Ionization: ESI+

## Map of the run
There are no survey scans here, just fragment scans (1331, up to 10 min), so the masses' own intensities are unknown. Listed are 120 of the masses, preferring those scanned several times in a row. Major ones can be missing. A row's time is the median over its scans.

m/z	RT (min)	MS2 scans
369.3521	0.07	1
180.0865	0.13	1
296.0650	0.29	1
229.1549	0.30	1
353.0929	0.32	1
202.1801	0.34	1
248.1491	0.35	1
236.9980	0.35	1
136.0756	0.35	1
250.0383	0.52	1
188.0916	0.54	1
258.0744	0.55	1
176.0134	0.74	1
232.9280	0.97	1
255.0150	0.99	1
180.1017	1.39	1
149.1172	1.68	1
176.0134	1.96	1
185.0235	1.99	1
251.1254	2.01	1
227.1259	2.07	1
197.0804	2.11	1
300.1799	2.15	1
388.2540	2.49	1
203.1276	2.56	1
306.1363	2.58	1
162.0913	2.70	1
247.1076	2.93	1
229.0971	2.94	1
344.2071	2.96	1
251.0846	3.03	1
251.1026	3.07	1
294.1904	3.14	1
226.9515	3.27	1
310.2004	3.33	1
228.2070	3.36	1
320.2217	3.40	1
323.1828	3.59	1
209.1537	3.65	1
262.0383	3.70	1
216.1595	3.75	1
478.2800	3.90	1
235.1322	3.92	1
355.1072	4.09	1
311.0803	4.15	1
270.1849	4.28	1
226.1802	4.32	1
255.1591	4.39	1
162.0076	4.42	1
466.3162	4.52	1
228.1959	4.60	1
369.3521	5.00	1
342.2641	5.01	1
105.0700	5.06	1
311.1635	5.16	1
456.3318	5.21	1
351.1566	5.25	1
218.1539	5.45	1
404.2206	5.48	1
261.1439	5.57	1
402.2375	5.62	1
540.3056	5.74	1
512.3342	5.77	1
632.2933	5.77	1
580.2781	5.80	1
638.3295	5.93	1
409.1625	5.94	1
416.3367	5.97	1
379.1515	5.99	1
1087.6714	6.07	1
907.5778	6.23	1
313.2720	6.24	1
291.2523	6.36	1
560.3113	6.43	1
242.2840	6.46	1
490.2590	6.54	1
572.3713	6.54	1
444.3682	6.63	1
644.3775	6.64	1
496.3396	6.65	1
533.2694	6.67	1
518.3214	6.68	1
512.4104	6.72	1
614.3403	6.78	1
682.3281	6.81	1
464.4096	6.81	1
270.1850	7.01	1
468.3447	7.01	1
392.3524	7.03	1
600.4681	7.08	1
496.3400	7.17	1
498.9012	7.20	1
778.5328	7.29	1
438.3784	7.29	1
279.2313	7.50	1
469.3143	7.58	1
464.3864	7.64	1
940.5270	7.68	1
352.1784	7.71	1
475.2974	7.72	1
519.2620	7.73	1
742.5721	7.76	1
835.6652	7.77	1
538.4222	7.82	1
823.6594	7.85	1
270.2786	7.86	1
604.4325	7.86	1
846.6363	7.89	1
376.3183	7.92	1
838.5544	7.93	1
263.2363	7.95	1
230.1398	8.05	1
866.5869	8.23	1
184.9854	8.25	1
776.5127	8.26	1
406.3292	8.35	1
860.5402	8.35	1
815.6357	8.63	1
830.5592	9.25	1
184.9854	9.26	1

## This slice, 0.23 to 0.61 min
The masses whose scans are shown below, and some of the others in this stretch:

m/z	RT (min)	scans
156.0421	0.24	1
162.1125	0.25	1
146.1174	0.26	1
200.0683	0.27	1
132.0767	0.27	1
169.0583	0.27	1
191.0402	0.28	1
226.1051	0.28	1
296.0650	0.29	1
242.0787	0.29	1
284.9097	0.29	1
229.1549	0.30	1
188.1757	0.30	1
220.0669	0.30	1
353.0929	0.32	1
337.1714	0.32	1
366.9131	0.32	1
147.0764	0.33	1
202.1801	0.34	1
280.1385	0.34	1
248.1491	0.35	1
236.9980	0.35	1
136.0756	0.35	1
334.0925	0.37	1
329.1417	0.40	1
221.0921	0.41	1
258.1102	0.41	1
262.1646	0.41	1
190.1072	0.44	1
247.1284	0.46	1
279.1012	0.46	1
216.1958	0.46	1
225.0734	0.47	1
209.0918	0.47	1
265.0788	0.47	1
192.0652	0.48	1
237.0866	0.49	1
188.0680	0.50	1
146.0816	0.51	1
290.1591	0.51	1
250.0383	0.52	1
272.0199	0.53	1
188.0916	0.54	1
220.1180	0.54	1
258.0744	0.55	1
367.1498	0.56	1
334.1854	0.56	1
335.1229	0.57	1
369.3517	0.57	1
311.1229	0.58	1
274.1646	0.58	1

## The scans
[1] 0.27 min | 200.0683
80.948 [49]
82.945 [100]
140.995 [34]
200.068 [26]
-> Composition C7H15KNO3+; not identified further. Another ion of the same compound would help confirm this. Much of the strong signal is not assigned to this ion.

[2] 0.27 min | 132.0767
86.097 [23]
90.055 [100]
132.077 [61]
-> [M+H]+ of C4H9N3O2, probably Creatine, CN(CC(=O)O)C(=N)N.
Candidates for C4H9N3O2 [M+H]+, with the chance of each: Creatine, CN(CC(=O)O)C(=N)N (0.89) | something else (0.11)
Peaks: 90.055 = C3H8NO2+ loss of CH2N2 | 132.077 = precursor

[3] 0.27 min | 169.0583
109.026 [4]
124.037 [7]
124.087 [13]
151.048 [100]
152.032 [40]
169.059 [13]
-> [M+Na]+ of C5H10N2O3, probably Glutamine, NC(=O)CCC(N)C(=O)O.
Candidates for C5H10N2O3 [M+Na]+, with the chance of each: Glutamine, NC(=O)CCC(N)C(=O)O (0.81) | something else (0.19)
Peaks: 109.026 = C4H6NaO2+ loss of CH4N2O | 124.037 = C4H7NNaO2+ loss of CH3NO | 151.048 = C5H8N2NaO2+ loss of H2O | 152.032 = C5H7NNaO3+ loss of NH3 | 169.059 = precursor

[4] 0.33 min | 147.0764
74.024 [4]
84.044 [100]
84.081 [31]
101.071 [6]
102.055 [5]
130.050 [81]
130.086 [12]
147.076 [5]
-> Comes out with scan 3, and the two masses fit one molecule, C5H10N2O3, as [M+Na]+ there and [M+H]+ here. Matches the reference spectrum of Glutamine. Formula C5H10N2O3, ion [M+H]+, structure C(N)(CCC(=N)O)C(=O)O.
Peaks: 84.044 = C4H6NO+ loss of CH5NO2 | 101.071 = C4H9N2O+ loss of CH2O2 | 102.055 = C4H8NO2+ loss of CH3NO | 130.050 = C5H8NO3+ loss of NH3 | 147.076 = precursor

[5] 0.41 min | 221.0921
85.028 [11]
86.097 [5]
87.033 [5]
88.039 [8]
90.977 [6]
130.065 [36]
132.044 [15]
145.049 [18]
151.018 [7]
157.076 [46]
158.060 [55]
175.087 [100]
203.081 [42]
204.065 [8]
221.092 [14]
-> Ion C11H13N2O3+, likely [M+H]+ of C11H12N2O3; structure open.
Candidates for C11H12N2O3 [M+H]+, with the chance of each: Oxindolylalanine, NC(CC1C(=O)Nc2ccccc21)C(=O)O (0.33) | O=C(O)C1CC2(O)c3ccccc3NC2N1 (0.12) | O=CC1CC2(O)c3ccccc3NC2(O)N1 (0.05) | something else (0.50)
Peaks: 85.028 = C4H5O2+ | 88.039 = C3H6NO2+ | 130.065 = C9H8N+ loss of C2H5NO3 | 132.044 = C8H6NO+ loss of C3H7NO2 | 157.076 = C10H9N2+ loss of CH2O2 + H2O | 158.060 = C10H8NO+ loss of CH5NO2 | 175.087 = C10H11N2O+ loss of CH2O2 | 203.081 = C11H11N2O2+ loss of H2O | 204.065 = C11H10NO3+ loss of NH3 | 221.092 = precursor

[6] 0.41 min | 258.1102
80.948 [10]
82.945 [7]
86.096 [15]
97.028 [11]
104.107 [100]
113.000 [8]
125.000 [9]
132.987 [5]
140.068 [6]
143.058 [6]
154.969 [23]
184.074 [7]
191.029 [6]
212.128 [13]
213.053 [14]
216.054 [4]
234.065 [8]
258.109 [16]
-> Composition C8H21NO6P+; not identified further.
Peaks: 86.096 = C5H12N+ | 97.028 = C5H5O2+ | 104.107 = C5H14NO+ | 113.000 = CH6O4P+ | 125.000 = C2H6O4P+ | 184.074 = C5H15NO4P+ loss of C3H6O2 | 213.053 = C6H14O6P+ loss of C2H7N | 258.109 = precursor

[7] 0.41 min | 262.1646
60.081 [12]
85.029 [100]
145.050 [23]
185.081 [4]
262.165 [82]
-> CAR 5:0;O, C12H23NO5, [M+H]+; acylcarnitine by its class-specific fragments. Only the carbons, unsaturation and extra oxygens of the chain are known.
Peaks: 60.081 = C3H10N+ | 85.029 = C4H5O2+ | 145.050 = C6H9O4+ | 185.081 = C9H13O4+ | 262.165 = precursor

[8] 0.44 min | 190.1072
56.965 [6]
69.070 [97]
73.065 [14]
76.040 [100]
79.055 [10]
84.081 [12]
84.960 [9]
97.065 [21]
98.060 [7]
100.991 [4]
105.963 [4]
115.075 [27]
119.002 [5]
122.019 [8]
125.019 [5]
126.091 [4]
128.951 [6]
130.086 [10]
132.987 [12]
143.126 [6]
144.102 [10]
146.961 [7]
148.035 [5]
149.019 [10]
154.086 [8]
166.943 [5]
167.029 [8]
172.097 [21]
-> Composition C8H16NO4+; not identified further.
Peaks: 69.070 = C5H9+ | 73.065 = C4H9O+ | 76.040 = C2H6NO2+ | 79.055 = C6H7+ | 84.081 = C5H10N+ | 97.065 = C6H9O+ loss of C2H7NO3 | 98.060 = C5H8NO+ loss of C3H8O3 | 115.075 = C6H11O2+ loss of C2H5NO2 | 126.091 = C7H12NO+ loss of CH2O2 + H2O | 130.086 = C6H12NO2+ loss of C2H4O2 | 144.102 = C7H14NO2+ loss of CH2O2 | 154.086 = C8H12NO2+ loss of 2 H2O | 172.097 = C8H14NO3+ loss of H2O

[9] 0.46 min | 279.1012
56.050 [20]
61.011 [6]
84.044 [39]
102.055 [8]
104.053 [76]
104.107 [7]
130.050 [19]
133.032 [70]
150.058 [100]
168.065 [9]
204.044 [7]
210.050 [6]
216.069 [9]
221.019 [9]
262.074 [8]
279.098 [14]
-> [M+H]+ of gamma-Glutamylmethionine (C10H18N2O5S); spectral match. C(=O)(CCC(N)C(=O)O)NC(CCSC)C(=O)O Regioisomers cannot be ruled out by MS2.
Peaks: 56.050 = C3H6N+ | 61.011 = C2H5S+ | 84.044 = C4H6NO+ | 102.055 = C4H8NO2+ (*CCC(N)C(=O)O) | 104.053 = C4H10NS+ | 130.050 = C5H8NO3+ (*C(=O)CCC(N)C(=O)O) | 133.032 = C5H9O2S+ (*C(CCSC)C(=O)O) | 150.058 = C5H12NO2S+ (*NC(CCSC)C(=O)O) | 168.065 = C8H10NO3+ | 216.069 = C9H14NO3S+ loss of CH5NO2 | 262.074 = C10H16NO5S+ loss of NH3 | 279.098 = precursor

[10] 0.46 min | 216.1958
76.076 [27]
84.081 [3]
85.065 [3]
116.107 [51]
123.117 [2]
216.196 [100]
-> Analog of 4-Hydroxy-1-(2-hydroxyethyl)-2,2,6,6-tetramethylpiperidine (CC1(C)CC(O)CC(C)(C)N1CCO); mass difference +14.0157, +CH2. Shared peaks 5, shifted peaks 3. So [M+H]+ of C12H25NO2. The formula is firmer than the structure.
Peaks: 76.076 = C3H10NO+ | 84.081 = C5H10N+ | 85.065 = C5H9O+ | 116.107 = C6H14NO+ | 123.117 = C9H15+ | 216.196 = precursor

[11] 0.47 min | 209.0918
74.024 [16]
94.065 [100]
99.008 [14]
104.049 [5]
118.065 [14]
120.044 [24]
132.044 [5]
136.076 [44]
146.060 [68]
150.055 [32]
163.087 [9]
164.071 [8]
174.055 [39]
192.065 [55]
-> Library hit: Kynurenine; C10H12N2O3; [M+H]+; Nc1ccccc1C(=O)CC(N)C(=O)O.
Peaks: 74.024 = C2H4NO2+ | 94.065 = C6H8N+ (*c1ccccc1N) | 99.008 = C4H3O3+ | 104.049 = C7H6N+ | 118.065 = C8H8N+ loss of C2H5NO3 | 120.044 = C7H6NO+ (*C(=O)c1ccccc1N) | 132.044 = C8H6NO+ loss of C2H7NO2 | 136.076 = C8H10NO+ (*CC(=O)c1ccccc1N) | 146.060 = C9H8NO+ loss of CH5NO2 | 150.055 = C8H8NO2+ loss of C2H5NO | 163.087 = C9H11N2O+ loss of CH2O2 | 164.071 = C9H10NO2+ loss of CH3NO | 174.055 = C10H8NO2+ loss of H2O + NH3 | 192.065 = C10H10NO3+ loss of NH3

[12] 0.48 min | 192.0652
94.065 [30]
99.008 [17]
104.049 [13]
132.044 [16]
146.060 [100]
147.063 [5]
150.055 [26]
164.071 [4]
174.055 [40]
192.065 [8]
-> Elutes with scan 11, and the two masses fit one molecule, C10H12N2O3, as [M+H]+ there and [M+H-NH3]+ here. The ion is then C10H10NO3+.
Peaks: 94.065 = C6H8N+ loss of C4H2O3 | 99.008 = C4H3O3+ loss of C6H7N | 104.049 = C7H6N+ loss of C3H4O3 | 132.044 = C8H6NO+ loss of C2H4O2 | 146.060 = C9H8NO+ loss of CH2O2 | 150.055 = C8H8NO2+ loss of C2H2O | 164.071 = C9H10NO2+ loss of CO | 174.055 = C10H8NO2+ loss of H2O | 192.065 = precursor

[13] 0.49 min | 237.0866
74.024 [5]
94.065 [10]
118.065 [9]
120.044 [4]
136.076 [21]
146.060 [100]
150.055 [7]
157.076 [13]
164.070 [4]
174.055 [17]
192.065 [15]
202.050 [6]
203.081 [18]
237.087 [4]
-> Ion C11H13N2O4+, likely [M+H]+ of C11H12N2O4; structure open.
Candidates for C11H12N2O4 [M+H]+, with the chance of each: O=C(O)C1CC2(OO)c3ccccc3NC2N1 (0.22) | NC(CC12OOC1Nc1ccccc12)C(=O)O (0.11) | Formylkynurenine, NC(CC(=O)c1ccccc1NC=O)C(=O)O (0.08) | O=C(O)C1CC2c3ccccc3N(O)C2(O)N1 (0.07) | 2-amino-3-[(3S)-3-hydroperoxyindol-3-yl]propanoic acid, NC(CC1(OO)C=Nc2ccccc21)C(=O)O (0.06) | something else (0.46)
Peaks: 74.024 = C2H4NO2+ | 94.065 = C6H8N+ | 118.065 = C8H8N+ | 120.044 = C7H6NO+ | 136.076 = C8H10NO+ | 146.060 = C9H8NO+ loss of C2H5NO3 | 150.055 = C8H8NO2+ loss of C3H5NO2 | 157.076 = C10H9N2+ loss of CH4O4 | 164.070 = C9H10NO2+ loss of C2H3NO2 | 174.055 = C10H8NO2+ loss of CH5NO2 | 192.065 = C10H10NO3+ loss of CH3NO | 202.050 = C11H8NO3+ loss of H2O + NH3 | 237.087 = precursor

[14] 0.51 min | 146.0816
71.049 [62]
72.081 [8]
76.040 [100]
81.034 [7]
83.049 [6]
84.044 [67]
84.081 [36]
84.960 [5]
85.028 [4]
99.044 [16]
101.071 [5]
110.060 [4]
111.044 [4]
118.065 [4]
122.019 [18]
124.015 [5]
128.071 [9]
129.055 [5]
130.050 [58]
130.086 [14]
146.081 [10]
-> Ion C6H12NO3+, likely [M+H]+ of C6H11NO3; structure open.
Peaks: 71.049 = C4H7O+ loss of C2H5NO2 | 72.081 = C4H10N+ loss of C2H2O3 | 76.040 = C2H6NO2+ loss of C4H6O | 81.034 = C5H5O+ | 83.049 = C5H7O+ loss of CH5NO2 | 84.044 = C4H6NO+ loss of C2H6O2 | 84.081 = C5H10N+ loss of CH2O3 | 85.028 = C4H5O2+ loss of C2H7NO | 99.044 = C5H7O2+ loss of CH5NO | 110.060 = C6H8NO+ loss of 2 H2O | 111.044 = C6H7O2+ loss of H2O + NH3 | 128.071 = C6H10NO2+ loss of H2O | 129.055 = C6H9O3+ loss of NH3 | 130.050 = C5H8NO3+ loss of CH4 | 146.081 = precursor

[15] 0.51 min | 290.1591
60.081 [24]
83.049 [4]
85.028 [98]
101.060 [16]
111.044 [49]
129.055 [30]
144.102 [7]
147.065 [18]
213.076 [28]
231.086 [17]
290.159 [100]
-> CAR 6:1;O2, C13H23NO6, [M+H]+ (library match). Only the carbons, unsaturation and extra oxygens of the chain are known.
Peaks: 60.081 = C3H10N+ | 83.049 = C5H7O+ | 85.028 = C4H5O2+ | 101.060 = C5H9O2+ | 111.044 = C6H7O2+ | 129.055 = C6H9O3+ | 144.102 = C7H14NO2+ | 213.076 = C10H13O5+ | 231.086 = C10H15O6+ loss of C3H9N | 290.159 = precursor

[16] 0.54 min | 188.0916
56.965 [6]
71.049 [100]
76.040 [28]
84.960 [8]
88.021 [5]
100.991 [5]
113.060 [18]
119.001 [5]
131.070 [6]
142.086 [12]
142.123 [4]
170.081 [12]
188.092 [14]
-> Composition C8H14NO4+; not identified further.
Candidates for C8H13NO4 [M+H]+, with the chance of each: CCCC(=O)CC(=O)NCC(=O)O (in silico) (0.08) | 2-[[2-(oxolan-2-yl)acetyl]amino]acetic acid, O=C(O)CNC(=O)CC1CCCO1 (0.07) | something else (0.85)
Peaks: 71.049 = C4H7O+ | 76.040 = C2H6NO2+ | 113.060 = C6H9O2+ loss of C2H5NO2 | 131.070 = C6H11O3+ loss of C2H3NO | 142.086 = C7H12NO2+ loss of CH2O2 | 170.081 = C8H12NO3+ loss of H2O | 188.092 = precursor

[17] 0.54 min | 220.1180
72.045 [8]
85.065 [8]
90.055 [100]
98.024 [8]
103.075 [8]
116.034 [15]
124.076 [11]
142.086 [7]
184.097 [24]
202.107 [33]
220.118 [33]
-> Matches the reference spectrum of pantothenic acid. Formula C9H17NO5, ion [M+H]+, structure CC(C)(CO)C(O)C(=O)NCCC(=O)O.
Peaks: 72.045 = C3H6NO+ | 85.065 = C5H9O+ | 90.055 = C3H8NO2+ | 98.024 = C4H4NO2+ | 103.075 = C5H11O2+ (*C(O)C(C)(C)CO) | 116.034 = C4H6NO3+ (*C(=O)NCCC(=O)O) | 124.076 = C7H10NO+ | 142.086 = C7H12NO2+ loss of C2H6O3 | 184.097 = C9H14NO3+ loss of 2 H2O | 202.107 = C9H16NO4+ loss of H2O | 220.118 = precursor

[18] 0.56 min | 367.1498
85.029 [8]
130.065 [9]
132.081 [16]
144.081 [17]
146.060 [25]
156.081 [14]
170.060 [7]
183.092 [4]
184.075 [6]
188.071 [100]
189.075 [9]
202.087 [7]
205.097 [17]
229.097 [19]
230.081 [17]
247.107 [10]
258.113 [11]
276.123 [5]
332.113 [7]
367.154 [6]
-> Tentative: 1-beta-D-Glucopyranosyl-L-tryptophan (C17H22N2O7, [M+H]+), NC(Cc1cn(C2OC(CO)C(O)C(O)C2O)c2ccccc12)C(=O)O, or a close isomer.
Peaks: 85.029 = C4H5O2+ | 130.065 = C9H8N+ | 132.081 = C9H10N+ | 144.081 = C10H10N+ | 146.060 = C9H8NO+ | 156.081 = C11H10N+ | 170.060 = C11H8NO+ | 183.092 = C12H11N2+ | 184.075 = C12H10NO+ | 188.071 = C11H10NO2+ | 202.087 = C12H12NO2+ | 229.097 = C13H13N2O2+ | 230.081 = C13H12NO3+ | 258.113 = C15H16NO3+ | 276.123 = C15H18NO4+ loss of C2H5NO3 | 332.113 = C17H18NO6+ loss of H2O + NH3 | 367.154 = precursor

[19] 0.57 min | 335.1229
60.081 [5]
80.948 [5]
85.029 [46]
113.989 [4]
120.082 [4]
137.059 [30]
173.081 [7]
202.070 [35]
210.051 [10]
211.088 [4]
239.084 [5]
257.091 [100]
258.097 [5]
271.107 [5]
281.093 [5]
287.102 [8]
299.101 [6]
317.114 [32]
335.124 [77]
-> Ion C16H19N2O6+, likely [M+H]+ of C16H18N2O6; structure open.
Peaks: 60.081 = C3H10N+ | 85.029 = C4H5O2+ | 120.082 = C8H10N+ | 137.059 = C8H9O2+ | 173.081 = C8H13O4+ | 202.070 = C8H12NO5+ | 257.091 = C14H13N2O3+ loss of C2H6O3 | 271.107 = C15H15N2O3+ loss of CH2O2 + H2O | 281.093 = C16H13N2O3+ loss of 3 H2O | 287.102 = C15H15N2O4+ loss of CH4O2 | 299.101 = C16H15N2O4+ loss of 2 H2O | 317.114 = C16H17N2O5+ loss of H2O | 335.124 = precursor

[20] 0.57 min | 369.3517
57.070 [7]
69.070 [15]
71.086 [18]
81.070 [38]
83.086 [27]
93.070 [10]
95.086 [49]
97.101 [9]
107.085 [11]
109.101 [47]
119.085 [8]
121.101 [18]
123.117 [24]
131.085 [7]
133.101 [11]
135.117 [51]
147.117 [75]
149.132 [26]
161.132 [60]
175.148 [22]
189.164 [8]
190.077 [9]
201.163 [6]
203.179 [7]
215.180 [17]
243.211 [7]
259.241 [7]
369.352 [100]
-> Composition C27H45+; not identified further.
Peaks: 57.070 = C4H9+ | 69.070 = C5H9+ | 71.086 = C5H11+ | 81.070 = C6H9+ | 83.086 = C6H11+ | 93.070 = C7H9+ | 95.086 = C7H11+ | 97.101 = C7H13+ | 107.085 = C8H11+ | 109.101 = C8H13+ | 119.085 = C9H11+ | 121.101 = C9H13+ | 123.117 = C9H15+ | 131.085 = C10H11+ | 133.101 = C10H13+ | 135.117 = C10H15+ | 147.117 = C11H15+ | 149.132 = C11H17+ | 161.132 = C12H17+ | 175.148 = C13H19+ | 189.164 = C14H21+ | 201.163 = C15H21+ | 203.179 = C15H23+ | 215.180 = C16H23+ | 243.211 = C18H27+ | 259.241 = C19H31+ | 369.352 = precursor

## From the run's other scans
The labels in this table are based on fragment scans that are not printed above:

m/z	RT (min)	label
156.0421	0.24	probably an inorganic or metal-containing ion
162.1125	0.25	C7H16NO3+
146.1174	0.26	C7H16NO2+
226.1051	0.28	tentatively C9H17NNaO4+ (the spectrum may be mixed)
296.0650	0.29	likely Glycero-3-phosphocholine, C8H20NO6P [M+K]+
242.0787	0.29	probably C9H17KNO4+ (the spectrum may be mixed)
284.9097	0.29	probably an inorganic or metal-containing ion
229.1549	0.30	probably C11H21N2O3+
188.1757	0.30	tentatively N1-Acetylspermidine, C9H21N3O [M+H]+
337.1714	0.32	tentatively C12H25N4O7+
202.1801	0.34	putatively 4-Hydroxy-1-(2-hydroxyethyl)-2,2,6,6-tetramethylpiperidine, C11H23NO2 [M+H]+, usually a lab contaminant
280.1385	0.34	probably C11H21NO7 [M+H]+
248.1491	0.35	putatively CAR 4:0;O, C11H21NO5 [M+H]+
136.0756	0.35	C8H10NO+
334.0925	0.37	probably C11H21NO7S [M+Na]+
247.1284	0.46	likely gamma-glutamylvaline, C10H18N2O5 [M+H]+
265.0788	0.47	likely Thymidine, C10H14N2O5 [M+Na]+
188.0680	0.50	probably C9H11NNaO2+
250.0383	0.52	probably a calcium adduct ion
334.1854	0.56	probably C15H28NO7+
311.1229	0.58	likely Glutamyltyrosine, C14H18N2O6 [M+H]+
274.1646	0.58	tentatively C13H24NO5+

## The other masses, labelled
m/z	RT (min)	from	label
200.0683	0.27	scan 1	probably C7H15KNO3+ (the spectrum may be mixed)
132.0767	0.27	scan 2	likely Creatine, C4H9N3O2 [M+H]+
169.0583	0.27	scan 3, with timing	probably [M+Na]+ of the molecule that gives 147.0764 (putatively Glutamine)
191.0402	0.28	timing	probably [M+2Na-H]+ of the molecule that gives 147.0764 (putatively Glutamine)
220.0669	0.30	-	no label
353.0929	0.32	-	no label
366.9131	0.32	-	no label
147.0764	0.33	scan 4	putatively Glutamine, C5H10N2O3 [M+H]+
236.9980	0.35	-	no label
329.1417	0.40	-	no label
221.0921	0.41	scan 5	probably C11H12N2O3 [M+H]+
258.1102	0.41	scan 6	C8H21NO6P+
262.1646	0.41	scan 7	CAR 5:0;O, C12H23NO5 [M+H]+
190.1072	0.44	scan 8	C8H16NO4+
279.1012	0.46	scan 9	putatively gamma-Glutamylmethionine, C10H18N2O5S [M+H]+
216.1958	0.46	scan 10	probably C12H25NO2 [M+H]+
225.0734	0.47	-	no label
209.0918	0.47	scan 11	putatively Kynurenine, C10H12N2O3 [M+H]+
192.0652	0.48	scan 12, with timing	probably [M+H-NH3]+ of the molecule that gives 209.0918 (putatively Kynurenine)
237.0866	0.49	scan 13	probably C11H12N2O4 [M+H]+
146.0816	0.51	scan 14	probably C6H11NO3 [M+H]+
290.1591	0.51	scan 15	putatively CAR 6:1;O2, C13H23NO6 [M+H]+
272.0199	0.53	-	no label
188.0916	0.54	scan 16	C8H14NO4+
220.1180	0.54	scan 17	putatively pantothenic acid, C9H17NO5 [M+H]+
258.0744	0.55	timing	probably [M+K]+ of the molecule that gives 220.1180 (putatively pantothenic acid)
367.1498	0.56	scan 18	tentatively 1-beta-D-Glucopyranosyl-L-tryptophan or an isomer, C17H22N2O7 [M+H]+
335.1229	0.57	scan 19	probably C16H18N2O6 [M+H]+
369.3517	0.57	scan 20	C27H45+

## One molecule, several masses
- At 0.33 min, 3 masses probably come from one molecule, putatively Glutamine (C5H10N2O3): 147.0764 [M+H]+, 169.0583 [M+Na]+ and 191.0402 [M+2Na-H]+.
- At 0.47 min, 2 masses probably come from one molecule, putatively Kynurenine (C10H12N2O3): 209.0918 [M+H]+ and 192.0652 [M+H-NH3]+.
- At 0.54 min, 2 masses probably come from one molecule, putatively pantothenic acid (C9H17NO5): 220.1180 [M+H]+ and 258.0744 [M+K]+.